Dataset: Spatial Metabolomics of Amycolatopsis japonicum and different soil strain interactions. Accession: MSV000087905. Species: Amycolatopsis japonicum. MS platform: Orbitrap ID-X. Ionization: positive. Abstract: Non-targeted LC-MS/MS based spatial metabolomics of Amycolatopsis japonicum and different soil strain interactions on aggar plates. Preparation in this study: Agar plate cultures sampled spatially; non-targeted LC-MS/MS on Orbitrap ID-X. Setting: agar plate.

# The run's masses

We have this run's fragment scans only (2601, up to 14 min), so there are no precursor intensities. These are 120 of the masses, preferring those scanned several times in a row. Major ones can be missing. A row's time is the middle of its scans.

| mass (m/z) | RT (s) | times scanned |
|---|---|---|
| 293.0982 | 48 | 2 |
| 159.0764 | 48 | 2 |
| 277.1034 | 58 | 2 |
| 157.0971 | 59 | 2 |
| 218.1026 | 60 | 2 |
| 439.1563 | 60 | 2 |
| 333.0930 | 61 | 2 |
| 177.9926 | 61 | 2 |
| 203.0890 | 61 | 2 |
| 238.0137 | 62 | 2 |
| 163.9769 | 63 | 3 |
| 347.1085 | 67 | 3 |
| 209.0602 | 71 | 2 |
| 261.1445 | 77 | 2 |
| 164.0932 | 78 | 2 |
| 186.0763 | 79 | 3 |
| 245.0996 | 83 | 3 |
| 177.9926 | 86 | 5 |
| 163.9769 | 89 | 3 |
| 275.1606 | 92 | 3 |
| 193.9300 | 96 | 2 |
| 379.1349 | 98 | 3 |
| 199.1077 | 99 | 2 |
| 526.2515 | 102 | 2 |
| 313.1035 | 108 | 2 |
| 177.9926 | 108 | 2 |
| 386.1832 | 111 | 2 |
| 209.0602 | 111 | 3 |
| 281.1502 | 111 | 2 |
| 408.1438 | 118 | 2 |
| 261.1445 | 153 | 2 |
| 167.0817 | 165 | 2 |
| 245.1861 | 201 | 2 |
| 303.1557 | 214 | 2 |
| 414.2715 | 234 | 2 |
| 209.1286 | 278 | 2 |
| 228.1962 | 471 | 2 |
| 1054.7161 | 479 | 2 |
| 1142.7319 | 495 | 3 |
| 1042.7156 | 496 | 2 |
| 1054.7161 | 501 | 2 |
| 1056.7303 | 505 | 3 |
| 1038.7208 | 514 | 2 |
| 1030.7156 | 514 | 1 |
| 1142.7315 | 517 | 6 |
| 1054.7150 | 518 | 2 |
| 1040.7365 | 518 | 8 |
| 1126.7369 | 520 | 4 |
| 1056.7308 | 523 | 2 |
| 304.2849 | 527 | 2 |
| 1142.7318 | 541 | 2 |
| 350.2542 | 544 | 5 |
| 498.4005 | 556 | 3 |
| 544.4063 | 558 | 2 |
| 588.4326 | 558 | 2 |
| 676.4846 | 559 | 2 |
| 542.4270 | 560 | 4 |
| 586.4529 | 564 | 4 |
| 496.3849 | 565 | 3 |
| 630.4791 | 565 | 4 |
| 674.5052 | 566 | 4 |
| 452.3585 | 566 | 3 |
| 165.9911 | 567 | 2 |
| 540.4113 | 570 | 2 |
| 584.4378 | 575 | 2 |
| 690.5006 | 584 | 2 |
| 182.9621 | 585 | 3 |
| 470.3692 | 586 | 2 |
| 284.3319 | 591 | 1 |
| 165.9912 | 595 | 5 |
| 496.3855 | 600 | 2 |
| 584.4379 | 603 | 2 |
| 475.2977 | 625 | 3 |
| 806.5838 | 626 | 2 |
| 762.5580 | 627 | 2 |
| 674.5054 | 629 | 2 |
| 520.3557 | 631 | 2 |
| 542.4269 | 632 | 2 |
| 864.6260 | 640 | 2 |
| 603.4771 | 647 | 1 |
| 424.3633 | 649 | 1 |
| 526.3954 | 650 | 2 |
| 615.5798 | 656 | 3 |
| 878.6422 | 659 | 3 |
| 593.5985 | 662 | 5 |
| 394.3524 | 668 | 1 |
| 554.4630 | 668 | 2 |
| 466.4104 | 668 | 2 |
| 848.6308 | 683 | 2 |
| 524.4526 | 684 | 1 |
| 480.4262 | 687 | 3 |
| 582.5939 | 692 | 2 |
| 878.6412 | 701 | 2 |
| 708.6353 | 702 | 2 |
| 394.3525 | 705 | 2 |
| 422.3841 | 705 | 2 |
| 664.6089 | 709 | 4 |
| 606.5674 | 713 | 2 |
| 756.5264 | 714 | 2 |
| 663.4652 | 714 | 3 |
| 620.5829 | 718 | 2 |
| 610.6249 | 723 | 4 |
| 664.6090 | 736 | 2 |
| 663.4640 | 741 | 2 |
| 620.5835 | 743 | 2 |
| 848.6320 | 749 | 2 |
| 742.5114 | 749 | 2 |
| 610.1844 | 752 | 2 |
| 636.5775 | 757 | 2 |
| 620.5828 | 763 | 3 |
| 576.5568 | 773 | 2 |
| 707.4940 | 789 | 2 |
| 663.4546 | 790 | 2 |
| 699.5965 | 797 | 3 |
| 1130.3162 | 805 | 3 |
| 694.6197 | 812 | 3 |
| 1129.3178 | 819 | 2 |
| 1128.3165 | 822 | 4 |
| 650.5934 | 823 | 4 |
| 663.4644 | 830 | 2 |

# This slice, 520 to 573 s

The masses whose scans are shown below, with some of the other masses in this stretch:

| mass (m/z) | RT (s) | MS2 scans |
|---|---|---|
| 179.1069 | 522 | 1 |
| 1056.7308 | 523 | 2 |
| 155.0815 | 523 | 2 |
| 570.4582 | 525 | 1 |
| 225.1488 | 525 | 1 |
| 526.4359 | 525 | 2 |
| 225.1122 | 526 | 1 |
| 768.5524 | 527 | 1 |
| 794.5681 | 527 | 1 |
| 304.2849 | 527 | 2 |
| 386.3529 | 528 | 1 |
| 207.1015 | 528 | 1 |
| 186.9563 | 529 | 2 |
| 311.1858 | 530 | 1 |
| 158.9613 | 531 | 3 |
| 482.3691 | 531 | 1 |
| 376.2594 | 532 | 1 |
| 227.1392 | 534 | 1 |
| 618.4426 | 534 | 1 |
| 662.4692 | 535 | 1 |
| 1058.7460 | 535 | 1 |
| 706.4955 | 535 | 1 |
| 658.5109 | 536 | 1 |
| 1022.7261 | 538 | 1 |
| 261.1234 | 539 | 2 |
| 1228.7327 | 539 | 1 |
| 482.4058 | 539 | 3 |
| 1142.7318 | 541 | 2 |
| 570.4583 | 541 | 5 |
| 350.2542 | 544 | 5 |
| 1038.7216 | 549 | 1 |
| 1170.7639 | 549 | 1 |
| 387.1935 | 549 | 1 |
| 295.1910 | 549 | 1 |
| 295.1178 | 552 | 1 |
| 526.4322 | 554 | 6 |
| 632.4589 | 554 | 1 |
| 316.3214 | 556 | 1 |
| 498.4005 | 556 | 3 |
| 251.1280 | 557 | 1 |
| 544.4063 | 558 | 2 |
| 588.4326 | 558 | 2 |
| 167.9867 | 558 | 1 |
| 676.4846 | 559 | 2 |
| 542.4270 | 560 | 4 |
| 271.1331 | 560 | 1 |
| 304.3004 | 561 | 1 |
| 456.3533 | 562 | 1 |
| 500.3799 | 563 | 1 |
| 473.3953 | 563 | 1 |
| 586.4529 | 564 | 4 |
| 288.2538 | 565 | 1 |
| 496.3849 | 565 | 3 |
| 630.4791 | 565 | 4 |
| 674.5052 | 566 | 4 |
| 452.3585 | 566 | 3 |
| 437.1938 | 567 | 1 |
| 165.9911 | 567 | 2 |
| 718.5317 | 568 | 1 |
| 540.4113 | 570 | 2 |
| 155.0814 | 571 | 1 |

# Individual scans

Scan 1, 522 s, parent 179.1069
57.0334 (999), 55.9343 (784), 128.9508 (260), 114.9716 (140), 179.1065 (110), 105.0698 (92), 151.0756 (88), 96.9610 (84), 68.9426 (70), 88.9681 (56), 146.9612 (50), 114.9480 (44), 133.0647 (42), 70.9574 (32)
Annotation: Fragment formulas: 105.0698 C8H9+, 57.0334 C3H5O+. Likely formula C11H14O2 ([M+H]+, ion C11H15O2+). Some main peaks are unassigned, so the spectrum may be mixed.

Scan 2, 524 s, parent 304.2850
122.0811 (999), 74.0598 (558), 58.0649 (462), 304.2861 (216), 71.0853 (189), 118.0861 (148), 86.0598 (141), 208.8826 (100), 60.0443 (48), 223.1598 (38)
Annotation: Assigned product ions: 122.0811 C4H12NO3+, 118.0861 C5H12NO2+, 86.0598 C4H8NO+, 74.0598 C3H8NO+, 71.0853 C5H11+, 58.0649 C3H8N+. Likely formula C17H37NO3 ([M+H]+, ion C17H38NO3+).
Structure candidates for C17H37NO3 [M+H]+, most likely first:
- N,N-bis(2-hydroxyethyl)tridecan-1-amine oxide, CCCCCCCCCCCCC[N+]([O-])(CCO)CCO, p=0.51
- CCCCCCCCCCCC(C)[N+]([O-])(CCO)CCO (in silico), p=0.03
- not listed, p=0.46

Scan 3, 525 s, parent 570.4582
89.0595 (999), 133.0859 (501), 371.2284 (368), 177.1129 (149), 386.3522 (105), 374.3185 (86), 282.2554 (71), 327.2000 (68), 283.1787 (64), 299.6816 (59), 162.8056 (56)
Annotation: Fragment formulas: 327.2000 C14H31O8+, 89.0595 C4H9O2+. Likely formula C29H60O9 ([M+NH4]+, ion C29H64NO9+). Class: Organooxygen compounds.
Structure candidates for C29H60O9 [M+NH4]+, most likely first:
- CCCCCCCCCCCC(C)OCCOCCOCCOCCOCCOCCOCCOCCO, p=0.26
- CCCCCCCCCCCCCOCCOCCOCCOCCOCCOCCOCCOCCO, p=0.14
- CCCCCCCCCCC(CC)OCCOCCOCCOCCOCCOCCOCCOCCO (in silico), p=0.04
- CCCCCCC(CCCCCC)OCCOCCOCCOCCOCCOCCOCCOCCO (in silico), p=0.03
- not listed, p=0.53

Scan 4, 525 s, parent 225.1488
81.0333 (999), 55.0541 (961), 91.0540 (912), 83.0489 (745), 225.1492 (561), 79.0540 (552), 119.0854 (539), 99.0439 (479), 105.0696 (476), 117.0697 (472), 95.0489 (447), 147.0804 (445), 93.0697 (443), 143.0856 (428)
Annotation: Assigned ions: 119.0854 C9H11+, 91.0540 C7H7+, 83.0489 C5H7O+, 81.0333 C5H5O+, 79.0540 C6H7+, 55.0541 C4H7+. Likely formula C13H20O3 ([M+H]+, ion C13H21O3+).
Structure candidates for C13H20O3 [M+H]+, most likely first:
- Methyl jasmonate, CCC=CCC1C(=O)CCC1CC(=O)OC, p=0.17
- Palitantin C, CCCC=CC=CC1CC(=O)C(O)C(O)C1, p=0.03
- not listed, p=0.80

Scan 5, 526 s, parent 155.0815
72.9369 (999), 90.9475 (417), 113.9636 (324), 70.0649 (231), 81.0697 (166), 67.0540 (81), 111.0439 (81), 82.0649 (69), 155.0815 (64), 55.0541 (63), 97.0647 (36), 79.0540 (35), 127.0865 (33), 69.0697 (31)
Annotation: Assigned ions: 111.0439 C6H7O2+, 82.0649 C5H8N+, 81.0697 C6H9+, 70.0649 C4H8N+, 67.0540 C5H7+, 55.0541 C4H7+. Best ion formula, uncertain: C7H11N2O2+. Some main peaks are unassigned, so the spectrum may be mixed.

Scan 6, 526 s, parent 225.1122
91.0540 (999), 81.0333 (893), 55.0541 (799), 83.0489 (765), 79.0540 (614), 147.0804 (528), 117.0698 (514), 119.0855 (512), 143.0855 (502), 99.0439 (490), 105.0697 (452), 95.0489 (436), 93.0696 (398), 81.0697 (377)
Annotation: Composition C12H17O4+; not identified further.

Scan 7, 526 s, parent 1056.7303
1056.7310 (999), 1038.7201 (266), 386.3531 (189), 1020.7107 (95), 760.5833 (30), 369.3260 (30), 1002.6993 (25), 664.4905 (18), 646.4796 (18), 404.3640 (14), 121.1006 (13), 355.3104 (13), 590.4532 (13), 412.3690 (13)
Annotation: Assigned product ions: 1038.7201 C56H100N3O14+, 1020.7107 C56H98N3O13+, 760.5833 C44H78N3O7+, 386.3531 C25H44N3+. Tentatively Amycin B, CNC(=N)NCCCC=CCCCC(C)CC(C)C1OC(=O)C(C)C(O)C=CC(C)C(O)CC(O)C(C)C(O)CCC(C)C(O)CC2(O)OC(CC(O)CC(O)CC(O)C(C)C(O)C=CC=CC1C)CC(O)C2O or a related isomer (C56H101N3O15, [M+H]+).
Structure candidates for C56H101N3O15 [M+H]+, most likely first:
- Amycin B, CNC(=N)NCCCC=CCCCC(C)CC(C)C1OC(=O)C(C)C(O)C=CC(C)C(O)CC(O)C(C)C(O)CCC(C)C(O)CC2(O)OC(CC(O)CC(O)CC(O)C(C)C(O)C=CC=CC1C)CC(O)C2O, p=0.31
- CN=C(N)NCCCC=CCCCC(C)CC(C)C1OC(=O)C(C)C(O)C=CC(C)C(O)C(C)C(O)C(C)C(O)CCCC(O)CC2(O)OC(CC(O)CC(O)CC(O)C(C)C(O)C=CC=CC1C)CC(O)C2O, p=0.14
- not listed, p=0.55

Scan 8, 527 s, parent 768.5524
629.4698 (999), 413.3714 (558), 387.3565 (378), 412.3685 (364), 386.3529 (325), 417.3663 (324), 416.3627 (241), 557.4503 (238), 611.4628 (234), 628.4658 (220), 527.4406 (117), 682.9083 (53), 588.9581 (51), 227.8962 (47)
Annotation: Fragment formulas: 629.4698 C39H66O4P+, 611.4628 C32H68O8P+. Likely formula C41H80NO8P ([M+Na]+, ion C41H80NNaO8P+). Class: Glycerophospholipids.

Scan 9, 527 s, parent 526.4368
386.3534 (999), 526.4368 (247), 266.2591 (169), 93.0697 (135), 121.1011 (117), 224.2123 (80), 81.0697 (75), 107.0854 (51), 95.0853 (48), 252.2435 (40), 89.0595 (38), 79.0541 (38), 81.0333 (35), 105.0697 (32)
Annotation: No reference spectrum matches. Tentative formulas, best first: C33H56N3O2+ 0.39. Low-mass fragments fit 121.1011 C9H13+, 107.0854 C8H11+, 93.0697 C7H9+, 81.0697 C6H9+.

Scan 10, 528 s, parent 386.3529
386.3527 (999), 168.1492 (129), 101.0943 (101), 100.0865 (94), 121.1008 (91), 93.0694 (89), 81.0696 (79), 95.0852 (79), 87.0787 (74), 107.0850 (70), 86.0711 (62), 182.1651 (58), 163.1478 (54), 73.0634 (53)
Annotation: Best ion formula, uncertain: C25H44N3+. Possibly formed in the source.

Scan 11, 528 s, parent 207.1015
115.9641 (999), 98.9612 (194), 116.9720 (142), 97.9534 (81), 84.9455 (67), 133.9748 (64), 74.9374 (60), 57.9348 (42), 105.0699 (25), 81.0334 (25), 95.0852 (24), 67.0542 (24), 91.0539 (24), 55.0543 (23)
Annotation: Best ion formula, uncertain: C12H15O3+. Another ion of the same compound would help confirm this. Some main peaks are unassigned, so the spectrum may be mixed.

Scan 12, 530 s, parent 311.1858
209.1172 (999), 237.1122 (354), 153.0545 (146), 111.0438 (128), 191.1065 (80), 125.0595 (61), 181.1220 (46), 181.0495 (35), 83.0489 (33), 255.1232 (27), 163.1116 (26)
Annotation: Fragment formulas: 237.1122 C13H17O4+, 209.1172 C12H17O3+, 153.0545 C8H9O3+, 111.0438 C6H7O2+. Likely formula C17H26O5 ([M+H]+, ion C17H27O5+).

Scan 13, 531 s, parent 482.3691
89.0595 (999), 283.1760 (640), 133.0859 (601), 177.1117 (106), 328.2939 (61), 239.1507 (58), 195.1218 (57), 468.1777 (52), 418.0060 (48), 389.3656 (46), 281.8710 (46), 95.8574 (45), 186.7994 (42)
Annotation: Fragment formulas: 195.1218 C8H19O5+, 177.1117 C8H17O4+, 89.0595 C4H9O2+. Likely formula C24H48O8 ([M+NH4]+, ion C24H52NO8+).

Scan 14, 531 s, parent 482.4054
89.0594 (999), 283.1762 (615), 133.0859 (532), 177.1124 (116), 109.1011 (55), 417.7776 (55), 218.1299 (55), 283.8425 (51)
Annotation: Likely formula C25H52O7 ([M+NH4]+, ion C25H56NO7+). Class: Organooxygen compounds.
Structure candidates for C25H52O7 [M+NH4]+, most likely first:
- CCCCCCCCCCCCCOCCOCCOCCOCCOCCOCCO, p=0.28
- CCCCCCCCCCCC(C)OCCOCCOCCOCCOCCOCCO (in silico), p=0.06
- not listed, p=0.66

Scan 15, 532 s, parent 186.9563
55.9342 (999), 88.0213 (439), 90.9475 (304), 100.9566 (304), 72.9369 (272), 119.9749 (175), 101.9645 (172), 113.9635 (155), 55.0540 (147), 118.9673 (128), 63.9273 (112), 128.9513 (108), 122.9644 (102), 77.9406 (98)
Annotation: Likely inorganic or metal-containing ion.

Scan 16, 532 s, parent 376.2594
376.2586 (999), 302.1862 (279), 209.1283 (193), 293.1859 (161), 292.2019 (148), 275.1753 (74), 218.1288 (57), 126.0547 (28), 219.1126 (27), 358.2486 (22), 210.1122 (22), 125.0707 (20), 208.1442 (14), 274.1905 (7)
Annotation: Fragment formulas: 302.1862 C17H24N3O2+, 293.1859 C16H25N2O3+, 209.1283 C11H17N2O2+. Likely CC(C)(C)C(=O)Nc1cc(NC(=O)C(C)(C)C)cc(NC(=O)C(C)(C)C)c1 (C21H33N3O3, [M+H]+). Class: Benzene and substituted derivatives.
Structure candidates for C21H33N3O3 [M+H]+, most likely first:
- CC(C)(C)C(=O)Nc1cc(NC(=O)C(C)(C)C)cc(NC(=O)C(C)(C)C)c1, p=0.70
- not listed, p=0.30

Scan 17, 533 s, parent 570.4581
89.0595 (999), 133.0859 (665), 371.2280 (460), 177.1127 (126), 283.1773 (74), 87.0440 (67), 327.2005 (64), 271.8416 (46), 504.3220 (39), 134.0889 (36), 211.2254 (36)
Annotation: Fragment formulas: 371.2280 C16H35O9+, 177.1127 C8H17O4+, 89.0595 C4H9O2+. Likely formula C29H60O9 ([M+NH4]+, ion C29H64NO9+). Class: Organooxygen compounds.
Structure candidates for C29H60O9 [M+NH4]+, most likely first:
- CCCCCCCCCCCC(C)OCCOCCOCCOCCOCCOCCOCCOCCO, p=0.26
- CCCCCCCCCCCCCOCCOCCOCCOCCOCCOCCOCCOCCO, p=0.14
- CCCCCCCCCCC(CC)OCCOCCOCCOCCOCCOCCOCCOCCO (in silico), p=0.04
- CCCCCCC(CCCCCC)OCCOCCOCCOCCOCCOCCOCCOCCO (in silico), p=0.03
- not listed, p=0.53

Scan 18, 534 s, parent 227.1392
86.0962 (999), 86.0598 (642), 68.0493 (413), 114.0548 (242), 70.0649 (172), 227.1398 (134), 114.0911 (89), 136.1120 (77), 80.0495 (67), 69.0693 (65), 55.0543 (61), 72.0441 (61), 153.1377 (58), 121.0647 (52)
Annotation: Peaks explained: 114.0911 C6H12NO+, 114.0548 C5H8NO2+, 86.0962 C5H12N+, 86.0598 C4H8NO+, 70.0649 C4H8N+, 68.0493 C4H6N+. Level 3: C11H18N2O3 | [M+H]+ | cyclo(L-Leu-L-4-Hyp) or isomer | CC(C)CC1NC(=O)C2CC(O)CN2C1=O

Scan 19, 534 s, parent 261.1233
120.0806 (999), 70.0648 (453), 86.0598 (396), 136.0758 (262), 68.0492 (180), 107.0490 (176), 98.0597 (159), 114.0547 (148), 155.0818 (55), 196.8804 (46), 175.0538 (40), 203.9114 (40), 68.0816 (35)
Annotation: Fragments: 120.0806 C8H10N+, 70.0648 C4H8N+. Likely formula C14H16N2O3 ([M+H]+, ion C14H17N2O3+). Class: Carboxylic acids and derivatives.

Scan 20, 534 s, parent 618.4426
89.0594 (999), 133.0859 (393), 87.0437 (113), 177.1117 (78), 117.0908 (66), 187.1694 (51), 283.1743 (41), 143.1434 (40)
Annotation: Assigned product ions: 177.1117 C8H17O4+, 117.0908 C6H13O2+, 89.0594 C4H9O2+, 87.0437 C4H7O2+. Likely formula C29H60O12 ([M+NH4]+, ion C29H64NO12+). Class: Organooxygen compounds.
Structure candidates for C29H60O12 [M+NH4]+, most likely first:
- CC(CO)OCC(C)OCC(C)OCC(C)OCC(C)OCC(C)OCC(C)OCCOCCOCCOCCO (in silico), p=0.10
- not listed, p=0.90

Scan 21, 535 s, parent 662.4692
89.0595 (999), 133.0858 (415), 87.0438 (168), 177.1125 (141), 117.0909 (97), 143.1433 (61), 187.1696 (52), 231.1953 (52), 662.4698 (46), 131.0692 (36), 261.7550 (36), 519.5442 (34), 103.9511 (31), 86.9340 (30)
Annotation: Assigned product ions: 89.0595 C4H9O2+, 87.0438 C4H7O2+. Likely formula C31H64O13 ([M+NH4]+, ion C31H68NO13+).
Structure candidates for C31H64O13 [M+NH4]+, most likely first:
- CCCCCCCOCCOCCOCCOCCOCCOCCOCCOCCOCCOCCOCCOCCO, p=0.19
- CC(CO)OCC(C)OCC(C)OCC(C)OCC(C)OCC(C)OCC(C)OCCOCCOCCOCCOCCO (in silico), p=0.07
- not listed, p=0.74

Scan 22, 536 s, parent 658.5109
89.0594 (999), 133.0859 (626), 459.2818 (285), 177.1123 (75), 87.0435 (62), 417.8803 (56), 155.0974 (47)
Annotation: Fragment formulas: 177.1123 C8H17O4+, 89.0594 C4H9O2+, 87.0435 C4H7O2+. Likely formula C33H68O11 ([M+NH4]+, ion C33H72NO11+). Class: Organooxygen compounds.
Structure candidates for C33H68O11 [M+NH4]+, most likely first:
- C13-Alcohol-10-ethoxylate, CCCCCCCCCCCCCOCCOCCOCCOCCOCCOCCOCCOCCOCCOCCO, p=0.23
- CCCCCCCCCCCC(C)OCCOCCOCCOCCOCCOCCOCCOCCOCCOCCO, p=0.20
- CC(C)CCCCCCCCCCOCCOCCOCCOCCOCCOCCOCCOCCOCCOCCO, p=0.05
- not listed, p=0.52

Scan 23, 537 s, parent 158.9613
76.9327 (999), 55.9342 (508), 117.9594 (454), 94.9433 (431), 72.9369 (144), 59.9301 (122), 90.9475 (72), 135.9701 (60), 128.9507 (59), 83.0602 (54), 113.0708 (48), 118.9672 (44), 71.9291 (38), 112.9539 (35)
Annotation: Likely salt cluster ion.

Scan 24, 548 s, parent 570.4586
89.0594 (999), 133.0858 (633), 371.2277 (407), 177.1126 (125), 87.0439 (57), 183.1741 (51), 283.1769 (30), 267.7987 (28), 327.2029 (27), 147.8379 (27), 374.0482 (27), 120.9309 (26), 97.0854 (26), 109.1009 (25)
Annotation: Fragments: 371.2277 C16H35O9+, 177.1126 C8H17O4+, 89.0594 C4H9O2+. Likely formula C29H60O9 ([M+NH4]+, ion C29H64NO9+). Class: Organooxygen compounds.
Structure candidates for C29H60O9 [M+NH4]+, most likely first:
- CCCCCCCCCCCC(C)OCCOCCOCCOCCOCCOCCOCCOCCO, p=0.26
- CCCCCCCCCCCCCOCCOCCOCCOCCOCCOCCOCCOCCO, p=0.14
- CCCCCCCCCCC(CC)OCCOCCOCCOCCOCCOCCOCCOCCO (in silico), p=0.04
- CCCCCCC(CCCCCC)OCCOCCOCCOCCOCCOCCOCCOCCO (in silico), p=0.03
- not listed, p=0.53

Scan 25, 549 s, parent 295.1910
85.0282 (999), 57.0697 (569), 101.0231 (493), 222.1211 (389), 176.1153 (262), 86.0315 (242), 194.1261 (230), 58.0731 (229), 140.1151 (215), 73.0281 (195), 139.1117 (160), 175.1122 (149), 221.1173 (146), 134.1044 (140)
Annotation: Assigned product ions: 101.0231 C4H5O3+, 85.0282 C4H5O2+, 57.0697 C4H9+. Composition C17H27O4+; not identified further.
Structure candidates for C17H26O4 [M+H]+, most likely first:
- Embelin, CCCCCCCCCCCC1=C(O)C(=O)C=C(O)C1=O, p=0.08
- Emberine, CCCCCCCCCCCC1=C(O)C(O)=CC(=O)C1=O, p=0.05
- Myrsinone, CCCCCCCCCCCC1=CC(=O)C(O)=C(O)C1=O, p=0.04
- not listed, p=0.83

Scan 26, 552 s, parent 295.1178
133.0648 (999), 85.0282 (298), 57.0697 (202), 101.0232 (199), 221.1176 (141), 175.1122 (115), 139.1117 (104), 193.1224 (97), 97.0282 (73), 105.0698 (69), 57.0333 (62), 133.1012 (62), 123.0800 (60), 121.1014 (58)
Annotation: Fragment formulas: 221.1176 C13H17O3+, 175.1122 C12H15O+, 133.0648 C9H9O+, 101.0232 C4H5O3+, 85.0282 C4H5O2+, 57.0697 C4H9+. Composition C15H19O6+; not identified further. Possibly formed in the source.

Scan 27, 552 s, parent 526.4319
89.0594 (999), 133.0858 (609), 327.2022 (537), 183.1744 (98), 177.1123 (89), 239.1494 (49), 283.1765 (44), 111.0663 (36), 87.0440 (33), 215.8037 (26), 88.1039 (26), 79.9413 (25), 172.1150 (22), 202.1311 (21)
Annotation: Assigned ions: 239.1494 C10H23O6+, 183.1744 C12H23O+. Likely formula C27H56O8 ([M+NH4]+, ion C27H60NO8+). Class: Organooxygen compounds.
Structure candidates for C27H56O8 [M+NH4]+, most likely first:
- CCCCCCCCCCCCCOCCOCCOCCOCCOCCOCCOCCO, p=0.19
- CCCCCCCCCCCC(C)OCCOCCOCCOCCOCCOCCOCCO (in silico), p=0.10
- not listed, p=0.71

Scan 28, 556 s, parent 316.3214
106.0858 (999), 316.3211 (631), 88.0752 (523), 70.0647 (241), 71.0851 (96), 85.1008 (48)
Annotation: Assigned product ions: 85.1008 C6H13+, 71.0851 C5H11+. Composition C19H42NO2+; not identified further.

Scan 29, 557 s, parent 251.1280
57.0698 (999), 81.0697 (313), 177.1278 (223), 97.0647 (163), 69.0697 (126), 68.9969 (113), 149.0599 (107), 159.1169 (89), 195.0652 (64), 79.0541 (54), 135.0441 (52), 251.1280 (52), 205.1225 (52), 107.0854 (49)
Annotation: Peaks explained: 177.1278 C12H17O+, 97.0647 C6H9O+, 81.0697 C6H9+, 57.0698 C4H9+. Likely formula C14H18O4 ([M+H]+, ion C14H19O4+).
Structure candidates for C14H18O4 [M+H]+, most likely first:
- 3,6-ditert-butylfuro[3,2-b]furan-2,5-dione, CC(C)(C)C1=C2OC(=O)C(C(C)(C)C)=C2OC1=O, p=0.10
- 1,4-ditert-butylfuro[3,4-c]furan-3,6-dione, CC(C)(C)C1=C2C(=O)OC(C(C)(C)C)=C2C(=O)O1, p=0.07
- C=CC1(C)COC(=O)C12OC(C(C)CC)=CC2=O, p=0.06
- not listed, p=0.77

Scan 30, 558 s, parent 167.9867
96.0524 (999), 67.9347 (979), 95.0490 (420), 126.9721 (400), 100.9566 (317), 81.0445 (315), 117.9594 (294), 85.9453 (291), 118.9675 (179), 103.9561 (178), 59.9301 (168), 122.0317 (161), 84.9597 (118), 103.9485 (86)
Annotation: Likely inorganic or metal-containing ion.

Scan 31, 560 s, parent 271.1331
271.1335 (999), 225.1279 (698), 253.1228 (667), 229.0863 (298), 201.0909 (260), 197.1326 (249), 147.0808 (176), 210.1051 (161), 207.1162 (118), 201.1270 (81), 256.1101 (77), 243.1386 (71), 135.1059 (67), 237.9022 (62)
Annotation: Peaks explained: 253.1228 C17H17O2+, 229.0863 C14H13O3+, 225.1279 C16H17O+, 201.0909 C13H13O2+, 197.1326 C15H17+, 147.0808 C10H11O+. Likely formula C17H18O3 ([M+H]+, ion C17H19O3+).
Structure candidates for C17H18O3 [M+H]+, most likely first:
- Neocryptotanshinone II, CC1=C(O)C(=O)c2c(ccc3c2CCCC3(C)C)C1=O, p=0.09
- CC1=C(O)C(=O)c2ccc3c(c2C1=O)CCCC3(C)C, p=0.06
- not listed, p=0.85

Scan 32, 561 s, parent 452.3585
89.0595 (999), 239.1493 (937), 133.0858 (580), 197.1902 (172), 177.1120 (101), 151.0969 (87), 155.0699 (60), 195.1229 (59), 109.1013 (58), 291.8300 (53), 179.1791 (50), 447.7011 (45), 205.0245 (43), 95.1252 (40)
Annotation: Fragment formulas: 239.1493 C10H23O6+, 197.1902 C13H25O+, 89.0595 C4H9O2+. Likely formula C23H46O7 ([M+NH4]+, ion C23H50NO7+).

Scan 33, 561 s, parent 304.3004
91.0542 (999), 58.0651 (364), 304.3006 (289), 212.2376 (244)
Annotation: Fragment formulas: 212.2376 C14H30N+, 91.0542 C7H7+, 58.0651 C3H8N+. Benzododecinium, CCCCCCCCCCCC[N+](C)(C)Cc1ccccc1 or a close isomer (C21H38N, [M]+). Class: Benzene and substituted derivatives.

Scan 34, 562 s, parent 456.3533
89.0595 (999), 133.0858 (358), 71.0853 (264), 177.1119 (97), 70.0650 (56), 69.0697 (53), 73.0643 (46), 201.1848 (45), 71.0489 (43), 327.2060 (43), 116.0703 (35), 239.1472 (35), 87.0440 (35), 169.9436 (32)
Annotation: Assigned product ions: 177.1119 C8H17O4+, 89.0595 C4H9O2+, 71.0853 C5H11+, 69.0697 C5H9+. Likely formula C22H46O8 ([M+NH4]+, ion C22H50NO8+). Class: Organooxygen compounds.
Structure candidates for C22H46O8 [M+NH4]+, most likely first:
- CCCCCCCCOCCOCCOCCOCCOCCOCCOCCO, p=0.47
- CCCCC(CC)COCCOCCOCCOCCOCCOCCOCCO, p=0.09
- not listed, p=0.44

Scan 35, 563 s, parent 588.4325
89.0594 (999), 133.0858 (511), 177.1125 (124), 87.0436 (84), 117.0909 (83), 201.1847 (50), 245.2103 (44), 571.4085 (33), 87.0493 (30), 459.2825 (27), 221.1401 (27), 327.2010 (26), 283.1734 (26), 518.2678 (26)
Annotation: Assigned ions: 177.1125 C8H17O4+, 117.0909 C6H13O2+, 89.0594 C4H9O2+, 87.0436 C4H7O2+. Likely formula C28H58O11 ([M+NH4]+, ion C28H62NO11+).
Structure candidates for C28H58O11 [M+NH4]+, most likely first:
- CCCCCCCCOCCOCCOCCOCCOCCOCCOCCOCCOCCOCCO, p=0.35
- CCCCC(CC)COCCOCCOCCOCCOCCOCCOCCOCCOCCOCCO, p=0.07
- not listed, p=0.58

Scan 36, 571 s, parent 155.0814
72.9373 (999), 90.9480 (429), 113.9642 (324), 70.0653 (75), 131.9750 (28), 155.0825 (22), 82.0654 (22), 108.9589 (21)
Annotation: Best ion formula, uncertain: C7H11N2O2+. Some main peaks are unassigned, so the spectrum may be mixed.

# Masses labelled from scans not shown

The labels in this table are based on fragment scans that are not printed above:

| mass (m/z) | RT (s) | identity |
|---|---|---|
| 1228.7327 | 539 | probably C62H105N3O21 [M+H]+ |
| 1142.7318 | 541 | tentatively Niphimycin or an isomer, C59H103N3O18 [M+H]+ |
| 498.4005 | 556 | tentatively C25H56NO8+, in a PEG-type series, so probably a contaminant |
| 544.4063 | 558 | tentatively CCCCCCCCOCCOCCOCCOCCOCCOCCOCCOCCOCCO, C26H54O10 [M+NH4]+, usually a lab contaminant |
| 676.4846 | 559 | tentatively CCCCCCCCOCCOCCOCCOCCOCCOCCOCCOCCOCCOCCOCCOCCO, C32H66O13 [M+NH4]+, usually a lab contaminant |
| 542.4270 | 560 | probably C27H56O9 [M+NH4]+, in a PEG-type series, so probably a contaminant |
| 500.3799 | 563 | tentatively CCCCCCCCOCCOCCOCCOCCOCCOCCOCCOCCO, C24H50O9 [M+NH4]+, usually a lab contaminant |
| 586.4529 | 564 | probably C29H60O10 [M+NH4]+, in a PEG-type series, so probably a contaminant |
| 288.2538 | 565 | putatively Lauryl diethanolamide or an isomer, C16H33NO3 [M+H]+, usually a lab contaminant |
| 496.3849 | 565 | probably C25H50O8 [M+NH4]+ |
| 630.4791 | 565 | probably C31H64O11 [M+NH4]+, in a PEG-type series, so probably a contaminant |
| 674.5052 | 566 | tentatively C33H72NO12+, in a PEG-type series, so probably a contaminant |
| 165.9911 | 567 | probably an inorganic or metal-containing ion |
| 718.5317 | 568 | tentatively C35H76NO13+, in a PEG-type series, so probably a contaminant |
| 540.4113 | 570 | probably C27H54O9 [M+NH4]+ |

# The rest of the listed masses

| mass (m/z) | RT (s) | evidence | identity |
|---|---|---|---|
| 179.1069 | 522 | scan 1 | probably C11H14O2 [M+H]+ (the spectrum may be mixed) |
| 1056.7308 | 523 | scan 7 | tentatively Amycin B or an isomer, C56H101N3O15 [M+H]+ |
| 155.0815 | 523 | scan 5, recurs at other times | tentatively C7H11N2O2+ (the spectrum may be mixed) (perhaps background, or a peak's tail) |
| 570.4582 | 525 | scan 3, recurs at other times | probably C29H60O9 [M+NH4]+ (perhaps background, or a peak's tail) |
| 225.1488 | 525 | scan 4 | probably C13H20O3 [M+H]+ |
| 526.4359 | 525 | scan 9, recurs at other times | unassigned (perhaps background, or a peak's tail) |
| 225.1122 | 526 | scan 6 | C12H17O4+ |
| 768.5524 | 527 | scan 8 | probably C41H80NO8P [M+Na]+ |
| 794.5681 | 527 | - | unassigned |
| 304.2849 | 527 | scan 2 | probably C17H37NO3 [M+H]+ |
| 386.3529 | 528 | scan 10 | tentatively C25H44N3+ |
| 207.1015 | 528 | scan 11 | tentatively C12H15O3+ (the spectrum may be mixed) |
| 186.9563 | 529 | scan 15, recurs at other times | probably an inorganic or metal-containing ion (perhaps background, or a peak's tail) |
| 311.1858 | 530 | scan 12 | probably C17H26O5 [M+H]+ |
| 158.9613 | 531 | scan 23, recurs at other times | probably a salt cluster ion (perhaps background, or a peak's tail) |
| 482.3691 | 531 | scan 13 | probably C24H48O8 [M+NH4]+ |
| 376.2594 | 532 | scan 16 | likely CC(C)(C)C(=O)Nc1cc(NC(=O)C(C)(C)C)cc(NC(=O)C(C)(C)C)c1, C21H33N3O3 [M+H]+, usually a lab contaminant |
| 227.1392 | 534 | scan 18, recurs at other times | tentatively cyclo(L-Leu-L-4-Hyp) or an isomer, C11H18N2O3 [M+H]+ (perhaps background, or a peak's tail) |
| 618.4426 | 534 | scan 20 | probably C29H60O12 [M+NH4]+ |
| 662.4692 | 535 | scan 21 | probably C31H64O13 [M+NH4]+ |
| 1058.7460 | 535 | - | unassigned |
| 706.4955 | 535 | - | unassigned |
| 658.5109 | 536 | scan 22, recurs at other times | probably C33H68O11 [M+NH4]+ (perhaps background, or a peak's tail) |
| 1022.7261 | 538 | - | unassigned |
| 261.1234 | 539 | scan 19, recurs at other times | probably C14H16N2O3 [M+H]+ (perhaps background, or a peak's tail) |
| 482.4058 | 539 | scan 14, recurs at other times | probably C25H52O7 [M+NH4]+ (perhaps background, or a peak's tail) |
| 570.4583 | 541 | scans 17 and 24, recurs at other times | probably C29H60O9 [M+NH4]+ (perhaps background, or a peak's tail) |
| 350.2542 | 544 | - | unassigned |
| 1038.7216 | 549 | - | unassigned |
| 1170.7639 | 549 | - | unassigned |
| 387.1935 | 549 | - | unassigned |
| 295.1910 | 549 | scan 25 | C17H27O4+ |
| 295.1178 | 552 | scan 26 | C15H19O6+ |
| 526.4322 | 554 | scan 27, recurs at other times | probably C27H56O8 [M+NH4]+ (perhaps background, or a peak's tail) |
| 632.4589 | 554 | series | likely a PEG-type polymer or detergent, one of a series 44.026 Da apart in neutral mass |
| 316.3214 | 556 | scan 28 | C19H42NO2+ |
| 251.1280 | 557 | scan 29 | probably C14H18O4 [M+H]+ |
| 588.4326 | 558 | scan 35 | probably C28H58O11 [M+NH4]+, in a PEG-type series, so probably a contaminant |
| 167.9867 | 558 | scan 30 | probably an inorganic or metal-containing ion |
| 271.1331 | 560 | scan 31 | probably C17H18O3 [M+H]+ |
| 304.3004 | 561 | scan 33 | Benzododecinium or an isomer, C21H38N [M]+, usually a lab contaminant |
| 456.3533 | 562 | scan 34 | probably C22H46O8 [M+NH4]+, in a PEG-type series, so probably a contaminant |
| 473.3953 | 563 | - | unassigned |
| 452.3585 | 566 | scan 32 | probably C23H46O7 [M+NH4]+ |
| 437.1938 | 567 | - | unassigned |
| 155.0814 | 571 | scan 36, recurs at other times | tentatively C7H11N2O2+ (the spectrum may be mixed) (perhaps background, or a peak's tail) |